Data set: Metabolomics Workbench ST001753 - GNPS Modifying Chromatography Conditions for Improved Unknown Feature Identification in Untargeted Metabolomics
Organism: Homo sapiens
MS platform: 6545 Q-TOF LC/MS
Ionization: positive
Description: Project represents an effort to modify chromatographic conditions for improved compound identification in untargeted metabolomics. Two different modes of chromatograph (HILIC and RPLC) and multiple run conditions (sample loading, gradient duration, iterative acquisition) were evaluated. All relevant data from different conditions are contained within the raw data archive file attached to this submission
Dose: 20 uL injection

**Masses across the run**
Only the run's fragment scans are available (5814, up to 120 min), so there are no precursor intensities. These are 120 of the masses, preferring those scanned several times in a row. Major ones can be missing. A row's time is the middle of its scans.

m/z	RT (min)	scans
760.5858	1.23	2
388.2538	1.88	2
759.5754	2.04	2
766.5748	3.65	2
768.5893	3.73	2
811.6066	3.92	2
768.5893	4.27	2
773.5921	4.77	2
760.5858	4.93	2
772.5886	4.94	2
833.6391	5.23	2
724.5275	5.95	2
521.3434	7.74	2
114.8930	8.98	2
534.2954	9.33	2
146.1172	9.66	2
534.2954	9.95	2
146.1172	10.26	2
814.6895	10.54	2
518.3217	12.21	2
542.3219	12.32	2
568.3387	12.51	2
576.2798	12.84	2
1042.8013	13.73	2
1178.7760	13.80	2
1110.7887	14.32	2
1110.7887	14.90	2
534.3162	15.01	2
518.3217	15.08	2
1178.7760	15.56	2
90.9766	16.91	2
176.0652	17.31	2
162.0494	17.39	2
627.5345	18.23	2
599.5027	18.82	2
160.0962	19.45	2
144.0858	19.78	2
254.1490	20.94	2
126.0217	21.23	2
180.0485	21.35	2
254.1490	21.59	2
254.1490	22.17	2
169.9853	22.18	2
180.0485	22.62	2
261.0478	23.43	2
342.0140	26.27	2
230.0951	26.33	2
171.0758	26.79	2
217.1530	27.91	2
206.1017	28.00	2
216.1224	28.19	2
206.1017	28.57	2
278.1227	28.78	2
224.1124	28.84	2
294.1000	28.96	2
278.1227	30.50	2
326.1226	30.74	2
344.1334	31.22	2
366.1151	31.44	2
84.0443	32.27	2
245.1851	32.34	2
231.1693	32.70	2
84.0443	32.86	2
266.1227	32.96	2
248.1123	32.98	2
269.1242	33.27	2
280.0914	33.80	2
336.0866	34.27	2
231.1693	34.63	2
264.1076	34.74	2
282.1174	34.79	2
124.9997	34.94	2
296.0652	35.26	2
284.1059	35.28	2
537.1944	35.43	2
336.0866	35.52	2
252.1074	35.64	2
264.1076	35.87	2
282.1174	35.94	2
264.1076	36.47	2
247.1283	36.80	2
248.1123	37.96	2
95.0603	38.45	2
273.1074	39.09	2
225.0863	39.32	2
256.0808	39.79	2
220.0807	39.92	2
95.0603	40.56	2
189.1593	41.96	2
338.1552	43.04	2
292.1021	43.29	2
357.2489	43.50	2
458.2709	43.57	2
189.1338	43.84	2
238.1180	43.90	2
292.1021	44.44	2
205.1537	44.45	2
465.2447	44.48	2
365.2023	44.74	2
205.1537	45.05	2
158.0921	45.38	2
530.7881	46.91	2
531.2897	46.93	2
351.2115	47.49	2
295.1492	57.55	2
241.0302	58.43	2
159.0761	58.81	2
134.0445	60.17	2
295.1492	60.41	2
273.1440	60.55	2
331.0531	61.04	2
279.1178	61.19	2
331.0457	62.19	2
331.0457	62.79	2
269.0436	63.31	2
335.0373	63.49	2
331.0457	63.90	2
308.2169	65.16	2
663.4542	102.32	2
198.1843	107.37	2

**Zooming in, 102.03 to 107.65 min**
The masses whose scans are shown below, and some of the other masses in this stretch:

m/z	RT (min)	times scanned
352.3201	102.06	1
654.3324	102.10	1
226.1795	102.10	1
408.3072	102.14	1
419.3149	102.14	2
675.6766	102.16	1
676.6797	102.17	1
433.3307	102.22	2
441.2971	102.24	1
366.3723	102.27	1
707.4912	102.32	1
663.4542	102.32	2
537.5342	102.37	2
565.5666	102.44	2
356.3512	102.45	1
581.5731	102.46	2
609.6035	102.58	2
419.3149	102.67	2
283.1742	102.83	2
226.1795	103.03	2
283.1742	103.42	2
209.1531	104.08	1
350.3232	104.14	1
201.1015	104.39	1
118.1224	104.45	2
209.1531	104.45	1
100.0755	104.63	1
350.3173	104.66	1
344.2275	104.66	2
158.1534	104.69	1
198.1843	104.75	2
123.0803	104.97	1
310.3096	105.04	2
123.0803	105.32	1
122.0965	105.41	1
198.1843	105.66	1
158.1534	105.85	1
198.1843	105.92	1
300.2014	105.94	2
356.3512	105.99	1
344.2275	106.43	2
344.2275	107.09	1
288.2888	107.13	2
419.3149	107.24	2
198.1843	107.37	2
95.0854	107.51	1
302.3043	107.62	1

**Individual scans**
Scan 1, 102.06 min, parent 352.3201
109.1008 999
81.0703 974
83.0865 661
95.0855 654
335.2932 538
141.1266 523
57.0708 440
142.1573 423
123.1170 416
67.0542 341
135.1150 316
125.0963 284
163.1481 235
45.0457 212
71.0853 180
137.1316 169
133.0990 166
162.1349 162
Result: Best ion formula, uncertain: C22H42NO2+. (p = 0.82).
Peaks: 57.0708 = C4H9+; 67.0542 = C5H7+; 71.0853 = C5H11+; 81.0703 = C6H9+; 83.0865 = C6H11+; 95.0855 = C7H11+; 109.1008 = C8H13+; 123.1170 = C9H15+; 125.0963 = C8H13O+; 137.1316 = C10H17+; 141.1266 = C9H17O+; 163.1481 = C12H19+; 335.2932 = C22H39O2+ (loss of NH3)

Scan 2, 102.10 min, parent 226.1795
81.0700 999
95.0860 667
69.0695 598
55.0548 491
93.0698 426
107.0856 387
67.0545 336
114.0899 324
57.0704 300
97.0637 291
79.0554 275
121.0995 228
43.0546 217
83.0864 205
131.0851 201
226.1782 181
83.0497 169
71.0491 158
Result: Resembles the [M+H-H2O]+ spectrum of FA 13:1;O2 (m/z 227.1642); the precursor differs by +HN -O. 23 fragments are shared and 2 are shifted. Ion formula C13H24NO2+. Treat the relationship as a lead only.
Peaks: 55.0548 = C4H7+; 57.0704 = C4H9+; 67.0545 = C5H7+; 69.0695 = C5H9+; 71.0491 = C4H7O+; 81.0700 = C6H9+; 83.0497 = C5H7O+; 83.0864 = C6H11+; 93.0698 = C7H9+; 95.0860 = C7H11+; 97.0637 = C6H9O+; 107.0856 = C8H11+; 226.1782 = C13H24NO2+ (precursor)

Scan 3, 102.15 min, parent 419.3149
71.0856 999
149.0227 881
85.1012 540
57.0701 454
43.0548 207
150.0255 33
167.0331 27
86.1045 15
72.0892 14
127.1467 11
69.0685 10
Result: [M+H]+ of Bis(3,5,5-trimethylhexyl) phthalate (C26H42O4); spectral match. CC(CCOC(=O)c1ccccc1C(=O)OCCC(C)CC(C)(C)C)CC(C)(C)C Regioisomers cannot be ruled out by MS2.
Peaks: 43.0548 = C3H7+; 57.0701 = C4H9+; 71.0856 = C5H11+; 85.1012 = C6H13+; 149.0227 = C8H5O3+; 167.0331 = C8H7O4+

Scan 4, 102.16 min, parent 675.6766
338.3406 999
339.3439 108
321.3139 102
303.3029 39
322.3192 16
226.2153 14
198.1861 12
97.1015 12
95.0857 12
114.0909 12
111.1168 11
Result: Composition C44H87N2O2+; not identified further. (p = 0.99). Class: Fatty Acyls.
Peaks: 321.3139 = C22H41O+; 338.3406 = C22H44NO+

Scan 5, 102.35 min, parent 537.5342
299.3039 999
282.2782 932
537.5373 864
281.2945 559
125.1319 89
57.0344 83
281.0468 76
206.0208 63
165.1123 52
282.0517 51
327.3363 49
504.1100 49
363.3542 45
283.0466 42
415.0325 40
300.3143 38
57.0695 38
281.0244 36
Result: Ion C34H69N2O2+, likely [M+H]+ of C34H68N2O2; structure open. (p = 0.96).
Peaks: 57.0344 = C3H5O+; 125.1319 = C9H17+; 281.2945 = C18H37N2+; 282.2782 = C18H36NO+; 299.3039 = C18H39N2O+; 327.3363 = C20H43N2O+; 537.5373 = C34H69N2O2+ (precursor)
Structure candidates for C34H68N2O2 [M+H]+, most likely first: 55% N-[2-(hexadecanoylamino)ethyl]hexadecanamide, CCCCCCCCCCCCCCCC(=O)NCCNC(=O)CCCCCCCCCCCCCCC; 45% something else

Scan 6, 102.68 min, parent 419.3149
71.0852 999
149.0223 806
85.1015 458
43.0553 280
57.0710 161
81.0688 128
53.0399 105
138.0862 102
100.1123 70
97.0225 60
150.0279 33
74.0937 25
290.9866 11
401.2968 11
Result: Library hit: Bis(3,5,5-trimethylhexyl) phthalate; C26H42O4; [M+H]+; c1(C(=O)OCCC(C)CC(C)(C)C)ccccc1C(=O)OCCC(C)CC(C)(C)C. The isomer Maxacalcitol (C=C1C(=CC=C2CCCC3(C)C2CCC3C(C)OCCC(C)(C)O)CC(O)CC1O) fits about as well.
Peaks: 71.0852 = C5H11+; 85.1015 = C6H13+; 149.0223 = C8H5O3+

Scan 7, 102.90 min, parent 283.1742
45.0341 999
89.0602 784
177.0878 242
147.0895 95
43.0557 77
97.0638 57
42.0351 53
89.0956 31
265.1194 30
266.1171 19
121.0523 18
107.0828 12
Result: Hexaethylene glycol, OCCOCCOCCOCCOCCOCCO or a close isomer (C12H26O7, [M+H]+). (p = 0.93). Class: Organooxygen compounds.
Peaks: 45.0341 = C2H5O+; 89.0602 = C4H9O2+; 97.0638 = C6H9O+
Structure candidates for C12H26O7 [M+H]+, most likely first: 47% Hexaethylene glycol, OCCOCCOCCOCCOCCOCCO; 53% something else

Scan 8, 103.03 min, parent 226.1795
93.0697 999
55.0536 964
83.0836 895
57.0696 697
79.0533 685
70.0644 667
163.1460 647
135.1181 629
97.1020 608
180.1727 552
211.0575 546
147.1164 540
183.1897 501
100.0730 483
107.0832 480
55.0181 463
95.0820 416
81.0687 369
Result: Composition C13H24NO2+; not identified further. (p = 0.98).
Peaks: 55.0181 = C3H3O+; 55.0536 = C4H7+; 57.0696 = C4H9+; 70.0644 = C4H8N+; 79.0533 = C6H7+; 93.0697 = C7H9+; 97.1020 = C7H13+; 147.1164 = C11H15+

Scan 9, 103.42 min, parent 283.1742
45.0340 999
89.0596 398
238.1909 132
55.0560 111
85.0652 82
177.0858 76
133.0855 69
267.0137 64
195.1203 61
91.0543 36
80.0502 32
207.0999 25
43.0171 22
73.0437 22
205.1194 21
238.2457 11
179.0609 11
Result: Hexaethylene glycol, OCCOCCOCCOCCOCCOCCO or a close isomer (C12H26O7, [M+H]+). (p = 0.92). Class: Organooxygen compounds.
Peaks: 45.0340 = C2H5O+; 85.0652 = C5H9O+; 89.0596 = C4H9O2+; 133.0855 = C6H13O3+
Structure candidates for C12H26O7 [M+H]+, most likely first: 46% Hexaethylene glycol, OCCOCCOCCOCCOCCOCCO; 54% something else

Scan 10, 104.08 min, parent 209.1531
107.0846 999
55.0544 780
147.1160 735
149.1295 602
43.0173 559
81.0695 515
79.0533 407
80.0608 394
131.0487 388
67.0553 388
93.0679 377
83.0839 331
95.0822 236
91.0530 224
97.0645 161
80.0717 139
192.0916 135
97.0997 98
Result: Composition C13H21O2+; not identified further. (p = 0.99).
Peaks: 43.0173 = C2H3O+; 55.0544 = C4H7+; 79.0533 = C6H7+; 81.0695 = C6H9+; 97.0645 = C6H9O+; 107.0846 = C8H11+; 147.1160 = C11H15+ (loss of C2H6O2)

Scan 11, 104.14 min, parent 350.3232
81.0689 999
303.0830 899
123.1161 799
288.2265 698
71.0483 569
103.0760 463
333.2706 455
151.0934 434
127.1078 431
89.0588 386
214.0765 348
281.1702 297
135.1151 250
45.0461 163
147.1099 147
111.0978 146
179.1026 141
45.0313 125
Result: Fragments with one fitting formula: 123.1161 C9H15+, 103.0760 C5H11O2+, 89.0588 C4H9O2+. No confident formula. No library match.

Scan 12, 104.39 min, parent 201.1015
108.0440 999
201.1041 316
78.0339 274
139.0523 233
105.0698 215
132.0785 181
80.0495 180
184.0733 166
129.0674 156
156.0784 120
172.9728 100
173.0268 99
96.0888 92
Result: Tentatively 4,4`-Oxydianiline, Nc1ccc(Oc2ccc(N)cc2)cc1 or a related isomer (C12H12N2O, [M+H]+). (p = 0.60). Class: Benzene and substituted derivatives.
Peaks: 78.0339 = C5H4N+; 80.0495 = C5H6N+; 105.0698 = C8H9+ (loss of C4H4N2O); 108.0440 = C6H6NO+ (loss of C6H7N); 201.1041 = C12H13N2O+ (precursor)
Structure candidates for C12H12N2O [M+H]+, most likely first: 39% 4,4`-Oxydianiline, Nc1ccc(Oc2ccc(N)cc2)cc1; 61% something else

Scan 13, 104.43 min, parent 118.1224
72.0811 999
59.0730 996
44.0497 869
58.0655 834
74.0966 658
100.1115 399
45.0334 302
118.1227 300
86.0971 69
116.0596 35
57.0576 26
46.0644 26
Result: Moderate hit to N,N-Diethylethanolamine, CCN(CC)CCO; C6H15NO as [M+H]+. The formula is firmer than the structure. Class: Organic nitrogen compounds > Organonitrogen compounds.
Peaks: 44.0497 = C2H6N+ (loss of C4H10O); 45.0334 = C2H5O+ (loss of C4H11N); 46.0644 = C2H8N+ (loss of C4H8O); 58.0655 = C3H8N+ (loss of C3H8O); 72.0811 = C4H10N+ (loss of C2H6O); 74.0966 = C4H12N+ (loss of C2H4O); 100.1115 = C6H14N+ (loss of H2O); 118.1227 = C6H16NO+ (precursor)

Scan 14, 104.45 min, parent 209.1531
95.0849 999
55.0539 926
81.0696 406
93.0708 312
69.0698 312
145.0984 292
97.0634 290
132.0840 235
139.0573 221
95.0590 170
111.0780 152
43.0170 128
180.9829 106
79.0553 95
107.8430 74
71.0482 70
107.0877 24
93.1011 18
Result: Composition C13H21O2+; not identified further. (p = 0.99).
Peaks: 43.0170 = C2H3O+; 55.0539 = C4H7+; 69.0698 = C5H9+; 71.0482 = C4H7O+; 81.0696 = C6H9+; 93.0708 = C7H9+; 95.0849 = C7H11+

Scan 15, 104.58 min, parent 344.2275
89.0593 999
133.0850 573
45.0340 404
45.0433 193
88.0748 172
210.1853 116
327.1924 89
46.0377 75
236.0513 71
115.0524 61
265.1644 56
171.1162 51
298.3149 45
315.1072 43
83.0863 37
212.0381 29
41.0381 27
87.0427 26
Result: heptaethylene glycol, OCCOCCOCCOCCOCCOCCOCCO; C14H30O8, [M+NH4]+. No standard was run. (p = 0.94). Class: Organooxygen compounds.
Peaks: 45.0340 = C2H5O+; 89.0593 = C4H9O2+ (*CCOCCO); 133.0850 = C6H13O3+ (*CCOCCOCCO); 171.1162 = C13H15+; 210.1853 = C13H24NO+; 265.1644 = C12H25O6+ (*CCOCCOCCOCCOCCOCCO)
Structure candidates for C14H30O8 [M+NH4]+, most likely first: 94% heptaethylene glycol, OCCOCCOCCOCCOCCOCCOCCO; 6% something else

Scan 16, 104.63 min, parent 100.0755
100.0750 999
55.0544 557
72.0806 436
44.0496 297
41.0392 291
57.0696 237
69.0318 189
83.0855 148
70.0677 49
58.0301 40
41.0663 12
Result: Composition C5H10NO+; not identified further. (p = 1.00).
Peaks: 41.0392 = C3H5+ (loss of C2H5NO); 44.0496 = C2H6N+ (loss of C3H4O); 55.0544 = C4H7+ (loss of CH3NO); 57.0696 = C4H9+ (loss of HNCO); 72.0806 = C4H10N+ (loss of CO); 100.0750 = C5H10NO+ (precursor)

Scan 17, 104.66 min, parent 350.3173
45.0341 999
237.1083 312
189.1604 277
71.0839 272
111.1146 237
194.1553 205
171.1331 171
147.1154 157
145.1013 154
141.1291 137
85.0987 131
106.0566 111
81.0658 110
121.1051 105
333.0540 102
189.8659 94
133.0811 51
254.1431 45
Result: Fragments with one fitting formula: 145.1013 C11H13+, 45.0341 C2H5O+. No confident formula. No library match.

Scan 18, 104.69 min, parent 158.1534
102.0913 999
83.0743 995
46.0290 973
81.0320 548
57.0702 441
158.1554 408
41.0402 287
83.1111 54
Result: Ion C9H20NO+, likely [M+H]+ of C9H19NO; structure open. (p = 0.94).
Peaks: 46.0290 = CH4NO+; 57.0702 = C4H9+; 102.0913 = C5H12NO+ (loss of C4H8); 158.1554 = C9H20NO+ (precursor)

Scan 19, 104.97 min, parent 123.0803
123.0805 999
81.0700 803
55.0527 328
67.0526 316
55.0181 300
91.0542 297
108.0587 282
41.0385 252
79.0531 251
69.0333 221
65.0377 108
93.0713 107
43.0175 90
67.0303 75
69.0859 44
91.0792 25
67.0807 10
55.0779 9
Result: Ion C8H11O+, likely [M+H]+ of C8H10O; structure open. (p = 0.96). Class: Phenols.
Peaks: 41.0385 = C3H5+ (loss of C5H6O); 43.0175 = C2H3O+ (loss of C6H8); 55.0181 = C3H3O+ (loss of C5H8); 65.0377 = C5H5+ (loss of C3H6O); 69.0333 = C4H5O+ (loss of C4H6); 79.0531 = C6H7+ (loss of C2H4O); 81.0700 = C6H9+ (loss of C2H2O); 91.0542 = C7H7+ (loss of CH4O); 123.0805 = C8H11O+ (precursor)

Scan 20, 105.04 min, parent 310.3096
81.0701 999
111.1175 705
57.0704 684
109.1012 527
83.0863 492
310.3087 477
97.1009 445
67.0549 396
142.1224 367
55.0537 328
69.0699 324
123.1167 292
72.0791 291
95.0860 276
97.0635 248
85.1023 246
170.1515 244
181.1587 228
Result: Composition C20H40NO+; not identified further. (p = 0.91).
Peaks: 55.0537 = C4H7+; 57.0704 = C4H9+; 67.0549 = C5H7+; 69.0699 = C5H9+; 81.0701 = C6H9+; 83.0863 = C6H11+; 95.0860 = C7H11+; 97.1009 = C7H13+; 109.1012 = C8H13+; 111.1175 = C8H15+; 123.1167 = C9H15+; 142.1224 = C8H16NO+; 181.1587 = C12H21O+; 310.3087 = C20H40NO+ (precursor)

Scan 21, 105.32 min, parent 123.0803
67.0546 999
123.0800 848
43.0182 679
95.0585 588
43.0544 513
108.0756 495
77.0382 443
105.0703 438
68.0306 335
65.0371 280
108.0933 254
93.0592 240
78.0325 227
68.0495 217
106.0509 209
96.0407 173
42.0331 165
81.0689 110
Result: Composition C8H11O+; not identified further. (p = 0.95).
Peaks: 43.0182 = C2H3O+ (loss of C6H8); 43.0544 = C3H7+ (loss of C5H4O); 67.0546 = C5H7+ (loss of C3H4O); 77.0382 = C6H5+ (loss of C2H6O); 81.0689 = C6H9+ (loss of C2H2O); 105.0703 = C8H9+ (loss of H2O); 123.0800 = C8H11O+ (precursor)

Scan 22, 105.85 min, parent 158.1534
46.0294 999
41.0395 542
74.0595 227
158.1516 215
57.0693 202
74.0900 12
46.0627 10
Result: Ion C9H20NO+, likely [M+H]+ of C9H19NO; structure open. (p = 0.94).
Peaks: 41.0395 = C3H5+; 46.0294 = CH4NO+; 57.0693 = C4H9+; 74.0595 = C3H8NO+ (loss of C6H12)

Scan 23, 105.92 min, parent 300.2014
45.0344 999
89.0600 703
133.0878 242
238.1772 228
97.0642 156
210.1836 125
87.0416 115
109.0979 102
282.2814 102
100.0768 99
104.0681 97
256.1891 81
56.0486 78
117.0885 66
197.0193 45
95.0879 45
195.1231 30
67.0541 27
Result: Composition C12H30NO7+; not identified further. (p = 0.91).
Peaks: 45.0344 = C2H5O+; 89.0600 = C4H9O2+; 97.0642 = C6H9O+

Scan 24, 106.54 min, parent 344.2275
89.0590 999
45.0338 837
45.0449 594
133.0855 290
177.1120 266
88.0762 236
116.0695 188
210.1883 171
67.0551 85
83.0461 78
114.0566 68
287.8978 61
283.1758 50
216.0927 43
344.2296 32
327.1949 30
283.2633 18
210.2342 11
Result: Composition C14H34NO8+; not identified further. (p = 0.99). Class: Organooxygen compounds.
Peaks: 45.0338 = C2H5O+; 67.0551 = C5H7+; 89.0590 = C4H9O2+; 133.0855 = C6H13O3+; 177.1120 = C8H17O4+; 283.1758 = C12H27O7+ (loss of C2H7NO); 344.2296 = C14H34NO8+ (precursor)

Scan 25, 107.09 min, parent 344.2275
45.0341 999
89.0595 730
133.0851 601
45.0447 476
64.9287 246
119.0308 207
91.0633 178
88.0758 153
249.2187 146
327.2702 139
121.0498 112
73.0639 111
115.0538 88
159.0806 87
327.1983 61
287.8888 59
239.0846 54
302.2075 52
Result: heptaethylene glycol, OCCOCCOCCOCCOCCOCCOCCO; C14H30O8, [M+NH4]+. No standard was run. (p = 0.91). Class: Organooxygen compounds.
Peaks: 45.0341 = C2H5O+; 73.0639 = C4H9O+; 89.0595 = C4H9O2+ (*CCOCCO); 115.0538 = C9H7+; 121.0498 = C4H9O4+; 133.0851 = C6H13O3+ (*CCOCCOCCO); 159.0806 = C11H11O+
Structure candidates for C14H30O8 [M+NH4]+, most likely first: 91% heptaethylene glycol, OCCOCCOCCOCCOCCOCCOCCO; 9% something else

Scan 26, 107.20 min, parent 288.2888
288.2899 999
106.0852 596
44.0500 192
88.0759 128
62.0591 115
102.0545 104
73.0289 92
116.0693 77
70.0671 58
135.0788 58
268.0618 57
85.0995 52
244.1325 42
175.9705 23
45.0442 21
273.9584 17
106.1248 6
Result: Composition C17H38NO2+; not identified further. (p = 0.99). Class: Fatty Acyls.
Peaks: 44.0500 = C2H6N+; 62.0591 = C2H8NO+; 73.0289 = C3H5O2+; 88.0759 = C4H10NO+; 106.0852 = C4H12NO2+; 288.2899 = C17H38NO2+ (precursor)

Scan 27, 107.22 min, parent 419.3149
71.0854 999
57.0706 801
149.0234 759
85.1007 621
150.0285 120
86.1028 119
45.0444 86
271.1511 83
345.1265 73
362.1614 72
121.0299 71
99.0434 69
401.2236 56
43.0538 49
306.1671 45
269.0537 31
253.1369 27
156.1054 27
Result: Diisononyl phthalate, C26H42O4, [M+H]+, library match (level 2). SMILES CC(C)CCCCCCOC(=O)c1ccccc1C(=O)OCCCCCCC(C)C Alternative with the same formula: Maxacalcitol (C=C1C(=CC=C2CCCC3(C)C2CCC3C(C)OCCC(C)(C)O)CC(O)CC1O). (Benzenoids > Benzene and substituted derivatives).
Peaks: 57.0706 = C4H9+; 71.0854 = C5H11+; 85.1007 = C6H13+; 149.0234 = C8H5O3+

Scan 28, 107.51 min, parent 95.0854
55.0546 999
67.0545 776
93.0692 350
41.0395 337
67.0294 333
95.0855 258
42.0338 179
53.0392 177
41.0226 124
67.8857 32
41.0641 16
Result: Composition C7H11+; not identified further. (p = 1.00).
Peaks: 41.0395 = C3H5+ (loss of C4H6); 53.0392 = C4H5+ (loss of C3H6); 55.0546 = C4H7+ (loss of C3H4); 67.0545 = C5H7+ (loss of C2H4); 95.0855 = C7H11+ (precursor)

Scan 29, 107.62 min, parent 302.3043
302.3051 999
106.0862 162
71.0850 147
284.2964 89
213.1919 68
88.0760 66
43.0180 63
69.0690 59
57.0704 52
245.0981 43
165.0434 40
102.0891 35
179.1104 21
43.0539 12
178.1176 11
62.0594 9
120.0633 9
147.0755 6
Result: Ion C18H40NO2+, likely [M+H]+ of C18H39NO2; structure open. (p = 0.98).
Peaks: 43.0180 = C2H3O+; 43.0539 = C3H7+; 57.0704 = C4H9+; 62.0594 = C2H8NO+; 69.0690 = C5H9+; 71.0850 = C5H11+; 88.0760 = C4H10NO+; 106.0862 = C4H12NO2+; 302.3051 = C18H40NO2+ (precursor)
Structure candidates, most likely first: 36% 2,2'-(Tetradecylimino)diethanol, CCCCCCCCCCCCCCN(CCO)CCO as [M+H]+; 35% stearic acid, CCCCCCCCCCCCCCCCCC(=O)O as [M+NH4]+; 29% something else

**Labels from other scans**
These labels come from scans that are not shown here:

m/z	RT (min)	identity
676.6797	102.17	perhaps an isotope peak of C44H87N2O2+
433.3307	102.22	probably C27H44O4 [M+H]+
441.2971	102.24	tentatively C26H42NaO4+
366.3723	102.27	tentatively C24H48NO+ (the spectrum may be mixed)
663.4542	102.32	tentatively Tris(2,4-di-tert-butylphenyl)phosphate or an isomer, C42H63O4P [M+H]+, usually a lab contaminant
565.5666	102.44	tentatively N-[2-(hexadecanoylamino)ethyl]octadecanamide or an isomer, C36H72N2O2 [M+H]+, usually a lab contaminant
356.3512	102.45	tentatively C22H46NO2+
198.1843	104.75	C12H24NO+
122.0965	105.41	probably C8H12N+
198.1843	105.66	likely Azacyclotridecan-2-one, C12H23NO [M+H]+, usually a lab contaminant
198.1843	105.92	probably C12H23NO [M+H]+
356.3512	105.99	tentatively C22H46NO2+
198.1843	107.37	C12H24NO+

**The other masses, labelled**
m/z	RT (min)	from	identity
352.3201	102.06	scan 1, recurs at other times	tentatively C22H42NO2+ (perhaps background, or a peak's tail)
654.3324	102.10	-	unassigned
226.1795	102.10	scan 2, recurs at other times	C13H24NO2+ (perhaps background, or a peak's tail)
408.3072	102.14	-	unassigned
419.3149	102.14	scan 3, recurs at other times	putatively Bis(3,5,5-trimethylhexyl) phthalate or an isomer, C26H42O4 [M+H]+, usually a lab contaminant (perhaps background, or a peak's tail)
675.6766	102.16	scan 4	C44H87N2O2+
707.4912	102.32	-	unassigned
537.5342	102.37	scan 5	probably C34H68N2O2 [M+H]+
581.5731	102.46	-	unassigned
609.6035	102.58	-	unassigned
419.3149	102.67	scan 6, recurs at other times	putatively Bis(3,5,5-trimethylhexyl) phthalate or an isomer, C26H42O4 [M+H]+, usually a lab contaminant (perhaps background, or a peak's tail)
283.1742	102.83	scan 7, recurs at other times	Hexaethylene glycol or an isomer, C12H26O7 [M+H]+, usually a lab contaminant (perhaps background, or a peak's tail)
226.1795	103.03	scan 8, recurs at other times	C13H24NO2+ (perhaps background, or a peak's tail)
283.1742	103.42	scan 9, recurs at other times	Hexaethylene glycol or an isomer, C12H26O7 [M+H]+, usually a lab contaminant (perhaps background, or a peak's tail)
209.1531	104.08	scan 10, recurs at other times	C13H21O2+ (perhaps background, or a peak's tail)
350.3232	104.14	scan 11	unassigned
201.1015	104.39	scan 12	tentatively 4,4`-Oxydianiline or an isomer, C12H12N2O [M+H]+, usually a lab contaminant
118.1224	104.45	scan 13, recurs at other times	tentatively N,N-Diethylethanolamine or an isomer, C6H15NO [M+H]+, usually a lab contaminant (perhaps background, or a peak's tail)
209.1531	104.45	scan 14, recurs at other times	C13H21O2+ (perhaps background, or a peak's tail)
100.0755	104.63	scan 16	C5H10NO+
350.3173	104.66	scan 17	unassigned
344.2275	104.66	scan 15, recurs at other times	heptaethylene glycol, C14H30O8 [M+NH4]+, usually a lab contaminant (perhaps background, or a peak's tail)
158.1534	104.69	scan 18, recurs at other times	probably C9H19NO [M+H]+ (perhaps background, or a peak's tail)
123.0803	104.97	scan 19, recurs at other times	probably C8H10O [M+H]+ (perhaps background, or a peak's tail)
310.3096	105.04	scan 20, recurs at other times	C20H40NO+ (perhaps background, or a peak's tail)
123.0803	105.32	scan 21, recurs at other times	C8H11O+ (perhaps background, or a peak's tail)
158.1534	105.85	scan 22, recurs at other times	probably C9H19NO [M+H]+ (perhaps background, or a peak's tail)
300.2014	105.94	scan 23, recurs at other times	C12H30NO7+ (perhaps background, or a peak's tail)
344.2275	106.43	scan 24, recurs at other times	C14H34NO8+ (perhaps background, or a peak's tail)
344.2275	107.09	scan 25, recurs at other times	heptaethylene glycol, C14H30O8 [M+NH4]+, usually a lab contaminant (perhaps background, or a peak's tail)
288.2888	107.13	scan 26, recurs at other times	C17H38NO2+ (perhaps background, or a peak's tail)
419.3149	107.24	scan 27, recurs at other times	putatively Diisononyl phthalate or an isomer, C26H42O4 [M+H]+, usually a lab contaminant (perhaps background, or a peak's tail)
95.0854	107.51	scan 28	C7H11+
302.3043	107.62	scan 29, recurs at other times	probably C18H39NO2 [M+H]+ (perhaps background, or a peak's tail)